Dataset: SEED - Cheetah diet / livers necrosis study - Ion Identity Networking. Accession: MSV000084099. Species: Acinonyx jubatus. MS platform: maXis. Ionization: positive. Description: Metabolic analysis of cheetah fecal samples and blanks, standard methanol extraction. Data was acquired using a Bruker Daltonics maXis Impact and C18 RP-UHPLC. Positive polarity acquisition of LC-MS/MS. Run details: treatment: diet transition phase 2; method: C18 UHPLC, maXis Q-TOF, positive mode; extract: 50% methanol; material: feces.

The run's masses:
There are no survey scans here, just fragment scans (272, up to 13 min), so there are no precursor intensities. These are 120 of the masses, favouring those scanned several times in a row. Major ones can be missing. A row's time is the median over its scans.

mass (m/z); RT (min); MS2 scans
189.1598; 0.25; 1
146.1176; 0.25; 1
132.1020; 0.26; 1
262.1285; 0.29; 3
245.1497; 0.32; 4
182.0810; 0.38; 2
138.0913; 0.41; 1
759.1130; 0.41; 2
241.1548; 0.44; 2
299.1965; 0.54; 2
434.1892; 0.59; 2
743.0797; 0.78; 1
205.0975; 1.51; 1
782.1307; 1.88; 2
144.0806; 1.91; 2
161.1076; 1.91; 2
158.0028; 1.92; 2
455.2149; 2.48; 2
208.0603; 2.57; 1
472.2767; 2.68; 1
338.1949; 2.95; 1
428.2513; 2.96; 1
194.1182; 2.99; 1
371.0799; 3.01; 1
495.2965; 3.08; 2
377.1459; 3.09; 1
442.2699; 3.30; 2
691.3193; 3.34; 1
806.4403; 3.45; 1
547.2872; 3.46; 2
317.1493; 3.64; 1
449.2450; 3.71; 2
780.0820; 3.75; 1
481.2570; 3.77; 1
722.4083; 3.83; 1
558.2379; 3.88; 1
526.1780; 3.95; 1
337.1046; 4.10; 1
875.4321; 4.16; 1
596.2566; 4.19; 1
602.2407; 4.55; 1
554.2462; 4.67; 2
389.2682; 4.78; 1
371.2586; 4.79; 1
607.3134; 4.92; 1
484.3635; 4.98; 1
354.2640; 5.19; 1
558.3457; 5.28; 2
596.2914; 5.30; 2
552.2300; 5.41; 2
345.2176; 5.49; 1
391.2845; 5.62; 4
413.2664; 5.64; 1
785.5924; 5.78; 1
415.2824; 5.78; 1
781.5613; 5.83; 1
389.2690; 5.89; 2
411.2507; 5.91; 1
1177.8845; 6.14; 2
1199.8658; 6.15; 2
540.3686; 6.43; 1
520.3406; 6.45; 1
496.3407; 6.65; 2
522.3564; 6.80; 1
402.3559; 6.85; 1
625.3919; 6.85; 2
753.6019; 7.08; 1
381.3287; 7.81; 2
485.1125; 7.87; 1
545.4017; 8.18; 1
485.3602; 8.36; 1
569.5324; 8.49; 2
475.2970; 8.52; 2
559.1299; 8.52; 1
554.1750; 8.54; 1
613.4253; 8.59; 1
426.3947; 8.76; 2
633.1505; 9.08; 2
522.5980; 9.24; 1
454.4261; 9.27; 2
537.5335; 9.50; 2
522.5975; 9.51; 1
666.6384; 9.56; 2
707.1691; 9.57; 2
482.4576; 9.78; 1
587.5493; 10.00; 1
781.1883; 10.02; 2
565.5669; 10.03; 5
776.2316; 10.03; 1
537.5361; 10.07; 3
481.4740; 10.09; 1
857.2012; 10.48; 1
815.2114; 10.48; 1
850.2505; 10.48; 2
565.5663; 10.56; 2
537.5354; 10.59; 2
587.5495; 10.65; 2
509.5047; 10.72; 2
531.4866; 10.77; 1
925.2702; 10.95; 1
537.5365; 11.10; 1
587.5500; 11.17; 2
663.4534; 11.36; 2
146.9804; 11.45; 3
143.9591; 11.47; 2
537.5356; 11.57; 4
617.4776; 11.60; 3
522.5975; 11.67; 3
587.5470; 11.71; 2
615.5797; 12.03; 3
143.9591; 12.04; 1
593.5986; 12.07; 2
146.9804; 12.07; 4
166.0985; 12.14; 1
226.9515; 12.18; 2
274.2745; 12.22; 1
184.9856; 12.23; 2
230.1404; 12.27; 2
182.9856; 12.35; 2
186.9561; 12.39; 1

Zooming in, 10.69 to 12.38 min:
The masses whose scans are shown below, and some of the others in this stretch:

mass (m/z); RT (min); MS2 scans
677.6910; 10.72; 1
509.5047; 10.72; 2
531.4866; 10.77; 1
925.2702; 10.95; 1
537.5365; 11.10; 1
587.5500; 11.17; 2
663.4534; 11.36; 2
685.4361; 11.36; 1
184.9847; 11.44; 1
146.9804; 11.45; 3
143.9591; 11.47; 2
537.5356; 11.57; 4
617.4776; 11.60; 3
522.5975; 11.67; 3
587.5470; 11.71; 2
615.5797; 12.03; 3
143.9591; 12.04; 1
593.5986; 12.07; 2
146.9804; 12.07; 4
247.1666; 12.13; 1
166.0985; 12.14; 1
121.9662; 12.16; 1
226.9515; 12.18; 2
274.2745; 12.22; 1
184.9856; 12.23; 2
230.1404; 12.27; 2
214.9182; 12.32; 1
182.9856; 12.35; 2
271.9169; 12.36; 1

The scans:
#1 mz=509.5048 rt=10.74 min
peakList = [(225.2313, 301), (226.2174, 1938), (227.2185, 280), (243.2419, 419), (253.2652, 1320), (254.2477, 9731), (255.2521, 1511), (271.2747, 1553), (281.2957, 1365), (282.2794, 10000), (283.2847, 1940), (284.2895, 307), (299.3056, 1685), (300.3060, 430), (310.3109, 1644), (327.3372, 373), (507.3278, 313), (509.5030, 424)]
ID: Tentatively N-[2-(tetradecanoylamino)ethyl]hexadecanamide, CCCCCCCCCCCCCCCC(=O)NCCNC(=O)CCCCCCCCCCCCC or a related isomer (C32H64N2O2, [M+H]+). Likely class: Fatty Acyls.
Peaks: 509.5030 = C32H65N2O2+ (precursor); 310.3109 = C20H40NO+; 299.3056 = C18H39N2O+; 282.2794 = C18H36NO+; 281.2957 = C18H37N2+; 271.2747 = C16H35N2O+; 254.2477 = C16H32NO+; 226.2174 = C14H28NO+

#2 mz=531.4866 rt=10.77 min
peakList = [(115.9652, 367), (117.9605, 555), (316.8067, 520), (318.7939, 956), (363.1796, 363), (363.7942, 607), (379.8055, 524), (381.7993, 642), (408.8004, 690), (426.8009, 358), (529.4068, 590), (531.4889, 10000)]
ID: Elutes with scan 1, and together they fit one molecule, C32H64N2O2, as [M+H]+ there and [M+Na]+ here. So this ion is probably C32H64N2NaO2+.

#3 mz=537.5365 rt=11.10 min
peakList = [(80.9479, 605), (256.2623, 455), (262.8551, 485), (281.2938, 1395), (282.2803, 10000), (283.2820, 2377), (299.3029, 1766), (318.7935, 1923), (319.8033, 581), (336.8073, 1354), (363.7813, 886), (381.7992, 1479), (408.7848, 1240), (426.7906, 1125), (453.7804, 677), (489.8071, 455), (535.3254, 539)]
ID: Tentatively N-[2-(hexadecanoylamino)ethyl]hexadecanamide, CCCCCCCCCCCCCCCC(=O)NCCNC(=O)CCCCCCCCCCCCCCC or a related isomer (C34H68N2O2, [M+H]+).

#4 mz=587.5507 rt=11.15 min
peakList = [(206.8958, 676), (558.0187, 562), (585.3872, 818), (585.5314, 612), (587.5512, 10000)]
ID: Likely inorganic or metal-containing ion. This scan alone may not settle the call.

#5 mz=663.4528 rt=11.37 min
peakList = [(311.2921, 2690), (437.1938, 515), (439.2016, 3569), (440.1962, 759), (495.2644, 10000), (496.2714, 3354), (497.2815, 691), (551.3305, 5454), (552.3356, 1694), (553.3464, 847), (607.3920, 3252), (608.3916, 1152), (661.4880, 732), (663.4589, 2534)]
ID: [M+H]+ of C42H63O4P, probably Tris(2,4-di-tert-butylphenyl)phosphate, CC(C)(C)c1ccc(OP(=O)(Oc2ccc(C(C)(C)C)cc2C(C)(C)C)Oc2ccc(C(C)(C)C)cc2C(C)(C)C)c(C(C)(C)C)c1. Likely class: Organic phosphoric acids and derivatives.
Ranked candidates for C42H63O4P [M+H]+: Tris(2,4-di-tert-butylphenyl)phosphate, CC(C)(C)c1ccc(OP(=O)(Oc2ccc(C(C)(C)C)cc2C(C)(C)C)Oc2ccc(C(C)(C)C)cc2C(C)(C)C)c(C(C)(C)C)c1: 0.81; none of these: 0.19
Peaks: 663.4589 = C42H64O4P+ (precursor); 607.3920 = C38H56O4P+ (loss of C4H8); 553.3464 = C34H50O4P+; 551.3305 = C34H48O4P+; 497.2815 = C30H42O4P+; 495.2644 = C30H40O4P+

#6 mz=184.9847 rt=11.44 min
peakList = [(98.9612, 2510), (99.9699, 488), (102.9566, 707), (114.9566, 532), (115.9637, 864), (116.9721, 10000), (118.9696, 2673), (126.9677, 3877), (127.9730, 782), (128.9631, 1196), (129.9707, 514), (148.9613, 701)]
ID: Likely inorganic or metal-containing ion.

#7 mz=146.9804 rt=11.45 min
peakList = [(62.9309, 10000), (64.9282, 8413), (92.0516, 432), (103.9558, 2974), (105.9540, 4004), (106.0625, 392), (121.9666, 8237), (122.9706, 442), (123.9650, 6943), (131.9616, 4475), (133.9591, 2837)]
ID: Likely inorganic or metal-containing ion.

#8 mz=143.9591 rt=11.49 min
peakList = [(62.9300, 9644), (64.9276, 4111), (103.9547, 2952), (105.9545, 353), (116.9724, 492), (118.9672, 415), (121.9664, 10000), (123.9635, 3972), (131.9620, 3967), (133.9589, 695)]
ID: Likely inorganic or metal-containing ion.

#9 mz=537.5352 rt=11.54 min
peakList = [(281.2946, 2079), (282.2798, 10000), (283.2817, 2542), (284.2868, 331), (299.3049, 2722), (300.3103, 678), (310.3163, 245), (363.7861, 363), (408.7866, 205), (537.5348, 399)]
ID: Tentatively N-[2-(hexadecanoylamino)ethyl]hexadecanamide, CCCCCCCCCCCCCCCC(=O)NCCNC(=O)CCCCCCCCCCCCCCC or a related isomer (C34H68N2O2, [M+H]+). Likely class: Fatty Acyls.
Peaks: 537.5348 = C34H69N2O2+ (precursor); 299.3049 = C18H39N2O+; 282.2798 = C18H36NO+; 281.2946 = C18H37N2+

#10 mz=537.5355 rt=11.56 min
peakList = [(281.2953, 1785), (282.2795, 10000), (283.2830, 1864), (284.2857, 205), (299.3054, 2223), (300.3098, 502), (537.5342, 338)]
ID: Tentatively N-[2-(hexadecanoylamino)ethyl]hexadecanamide, CCCCCCCCCCCCCCCC(=O)NCCNC(=O)CCCCCCCCCCCCCCC or a related isomer (C34H68N2O2, [M+H]+). Likely class: Fatty Acyls.
Peaks: 537.5342 = C34H69N2O2+ (precursor); 299.3054 = C18H39N2O+; 282.2795 = C18H36NO+; 281.2953 = C18H37N2+

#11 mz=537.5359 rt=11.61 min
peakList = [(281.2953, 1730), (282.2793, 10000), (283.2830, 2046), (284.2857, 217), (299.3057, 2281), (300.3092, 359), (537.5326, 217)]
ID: Tentatively N-[2-(hexadecanoylamino)ethyl]hexadecanamide, CCCCCCCCCCCCCCCC(=O)NCCNC(=O)CCCCCCCCCCCCCCC or a related isomer (C34H68N2O2, [M+H]+). Likely class: Fatty Acyls.
Peaks: 537.5326 = C34H69N2O2+ (precursor); 299.3057 = C18H39N2O+; 282.2793 = C18H36NO+; 281.2953 = C18H37N2+

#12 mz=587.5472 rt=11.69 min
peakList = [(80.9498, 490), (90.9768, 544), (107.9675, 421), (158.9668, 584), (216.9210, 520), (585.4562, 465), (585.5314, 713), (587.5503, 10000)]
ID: Likely inorganic or metal-containing ion.

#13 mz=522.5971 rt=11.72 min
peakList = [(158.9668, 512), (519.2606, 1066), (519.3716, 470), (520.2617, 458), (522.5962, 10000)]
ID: Tentative composition C36H76N+. This scan alone may not settle the call.

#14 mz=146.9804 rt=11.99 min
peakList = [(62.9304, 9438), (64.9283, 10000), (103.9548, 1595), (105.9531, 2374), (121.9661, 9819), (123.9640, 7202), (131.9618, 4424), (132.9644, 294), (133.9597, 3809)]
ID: Likely inorganic or metal-containing ion.

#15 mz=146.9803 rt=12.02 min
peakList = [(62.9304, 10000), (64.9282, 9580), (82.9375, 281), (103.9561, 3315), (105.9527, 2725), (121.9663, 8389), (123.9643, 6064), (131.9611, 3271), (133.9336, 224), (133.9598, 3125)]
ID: Likely inorganic or metal-containing ion.

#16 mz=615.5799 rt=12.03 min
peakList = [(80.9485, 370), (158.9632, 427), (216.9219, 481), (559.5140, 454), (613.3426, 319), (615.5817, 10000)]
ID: Composition C38H76N2NaO2+; not identified further. This ion alone may not settle the call.

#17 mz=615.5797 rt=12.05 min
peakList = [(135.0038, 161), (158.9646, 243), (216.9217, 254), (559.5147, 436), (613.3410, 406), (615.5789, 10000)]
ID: Composition C38H76N2NaO2+; not identified further. This ion alone may not settle the call.

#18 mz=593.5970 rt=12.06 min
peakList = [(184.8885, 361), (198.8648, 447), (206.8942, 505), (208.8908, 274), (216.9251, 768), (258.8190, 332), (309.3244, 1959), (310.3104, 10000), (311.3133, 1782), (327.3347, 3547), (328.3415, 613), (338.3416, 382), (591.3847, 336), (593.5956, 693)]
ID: Tentative composition C38H77N2O2+. This spectrum alone may not be enough to confirm it.
Ranked candidates for C38H76N2O2 [M+H]+: CCCCCCCCCCCCCCCCCC(=O)NCCNC(=O)CCCCCCCCCCCCCCCCC: 0.52; N-(2-aminoethyl)-N-octadecanoyloctadecanamide, CCCCCCCCCCCCCCCCCC(=O)N(CCN)C(=O)CCCCCCCCCCCCCCCCC: 0.03; none of these: 0.45
Peaks: 593.5956 = C38H77N2O2+ (precursor); 310.3104 = C20H40NO+

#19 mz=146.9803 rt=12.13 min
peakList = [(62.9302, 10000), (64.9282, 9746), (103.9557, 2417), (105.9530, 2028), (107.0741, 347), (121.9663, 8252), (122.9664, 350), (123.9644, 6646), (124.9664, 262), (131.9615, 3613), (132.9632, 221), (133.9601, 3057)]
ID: Likely inorganic or metal-containing ion.

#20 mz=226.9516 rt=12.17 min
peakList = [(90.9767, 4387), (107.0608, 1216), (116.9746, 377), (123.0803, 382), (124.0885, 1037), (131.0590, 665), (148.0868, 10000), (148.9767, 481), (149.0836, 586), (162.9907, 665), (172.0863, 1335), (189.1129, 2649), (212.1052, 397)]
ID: Likely salt cluster ion. This scan alone may not settle the call.

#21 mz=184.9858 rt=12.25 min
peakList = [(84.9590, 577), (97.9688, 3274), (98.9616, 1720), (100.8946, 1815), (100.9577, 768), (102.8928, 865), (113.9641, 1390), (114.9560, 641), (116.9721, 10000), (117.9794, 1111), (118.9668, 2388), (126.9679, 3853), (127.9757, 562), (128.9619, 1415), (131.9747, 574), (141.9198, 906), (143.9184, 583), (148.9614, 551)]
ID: Likely inorganic or metal-containing ion.

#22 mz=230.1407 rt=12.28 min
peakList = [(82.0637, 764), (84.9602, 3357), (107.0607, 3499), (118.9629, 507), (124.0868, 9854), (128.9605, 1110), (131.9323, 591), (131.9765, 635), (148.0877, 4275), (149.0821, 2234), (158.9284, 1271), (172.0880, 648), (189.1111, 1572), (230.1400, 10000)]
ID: Tentative composition C12H16N5+. This scan alone may not settle the call.
Peaks: 230.1400 = C12H16N5+ (precursor); 172.0880 = C10H10N3+ (loss of C2H6N2); 149.0821 = C7H9N4+ (loss of C5H7N); 148.0877 = C8H10N3+ (loss of C4H6N2); 124.0868 = C6H10N3+; 107.0607 = C6H7N2+

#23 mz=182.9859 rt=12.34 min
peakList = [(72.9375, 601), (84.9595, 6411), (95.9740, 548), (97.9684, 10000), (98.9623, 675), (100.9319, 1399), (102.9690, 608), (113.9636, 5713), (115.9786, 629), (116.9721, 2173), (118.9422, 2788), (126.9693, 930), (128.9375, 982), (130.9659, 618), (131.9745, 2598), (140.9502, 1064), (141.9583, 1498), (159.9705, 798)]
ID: Likely inorganic or metal-containing ion.

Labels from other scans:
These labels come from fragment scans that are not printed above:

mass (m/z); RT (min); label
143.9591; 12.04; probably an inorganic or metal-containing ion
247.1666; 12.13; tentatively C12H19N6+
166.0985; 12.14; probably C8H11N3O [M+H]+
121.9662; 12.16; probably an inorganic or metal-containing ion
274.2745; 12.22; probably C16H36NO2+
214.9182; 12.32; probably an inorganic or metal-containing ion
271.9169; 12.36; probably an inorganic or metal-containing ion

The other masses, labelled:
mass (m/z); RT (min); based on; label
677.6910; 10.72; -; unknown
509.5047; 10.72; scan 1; tentatively N-[2-(tetradecanoylamino)ethyl]hexadecanamide or an isomer, C32H64N2O2 [M+H]+, usually a lab contaminant
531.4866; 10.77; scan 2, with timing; probably [M+Na]+ of the molecule that gives 509.5047 (C32H64N2O2), usually a lab contaminant
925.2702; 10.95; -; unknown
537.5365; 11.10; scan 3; tentatively N-[2-(hexadecanoylamino)ethyl]hexadecanamide or an isomer, C34H68N2O2 [M+H]+, usually a lab contaminant
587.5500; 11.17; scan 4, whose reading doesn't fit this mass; unknown
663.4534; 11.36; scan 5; likely Tris(2,4-di-tert-butylphenyl)phosphate, C42H63O4P [M+H]+, usually a lab contaminant
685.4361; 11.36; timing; probably [M+Na]+ of the molecule that gives 663.4534 (likely Tris(2,4-di-tert-butylphenyl)phosphate), usually a lab contaminant
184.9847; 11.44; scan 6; probably an inorganic or metal-containing ion
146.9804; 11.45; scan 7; probably an inorganic or metal-containing ion
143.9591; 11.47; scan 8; probably an inorganic or metal-containing ion
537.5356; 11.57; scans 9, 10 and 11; tentatively N-[2-(hexadecanoylamino)ethyl]hexadecanamide or an isomer, C34H68N2O2 [M+H]+, usually a lab contaminant
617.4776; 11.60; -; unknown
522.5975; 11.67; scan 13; tentatively C36H76N+
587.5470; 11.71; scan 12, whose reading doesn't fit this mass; unknown
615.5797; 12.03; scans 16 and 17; probably C38H76N2NaO2+
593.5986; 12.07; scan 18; tentatively C38H77N2O2+
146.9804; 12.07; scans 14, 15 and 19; probably an inorganic or metal-containing ion
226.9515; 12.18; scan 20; probably a salt cluster ion
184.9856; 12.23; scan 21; probably an inorganic or metal-containing ion
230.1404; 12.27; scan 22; tentatively C12H16N5+
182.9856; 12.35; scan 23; probably an inorganic or metal-containing ion

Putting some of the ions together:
- At 10.72 min, 2 masses probably come from one molecule, tentatively N-[2-(tetradecanoylamino)ethyl]hexadecanamide or an isomer (C32H64N2O2), usually a lab contaminant: 509.5047 [M+H]+ and 531.4866 [M+Na]+.
- At 11.36 min, 2 masses probably come from one molecule, likely Tris(2,4-di-tert-butylphenyl)phosphate (C42H63O4P), usually a lab contaminant: 663.4534 [M+H]+ and 685.4361 [M+Na]+.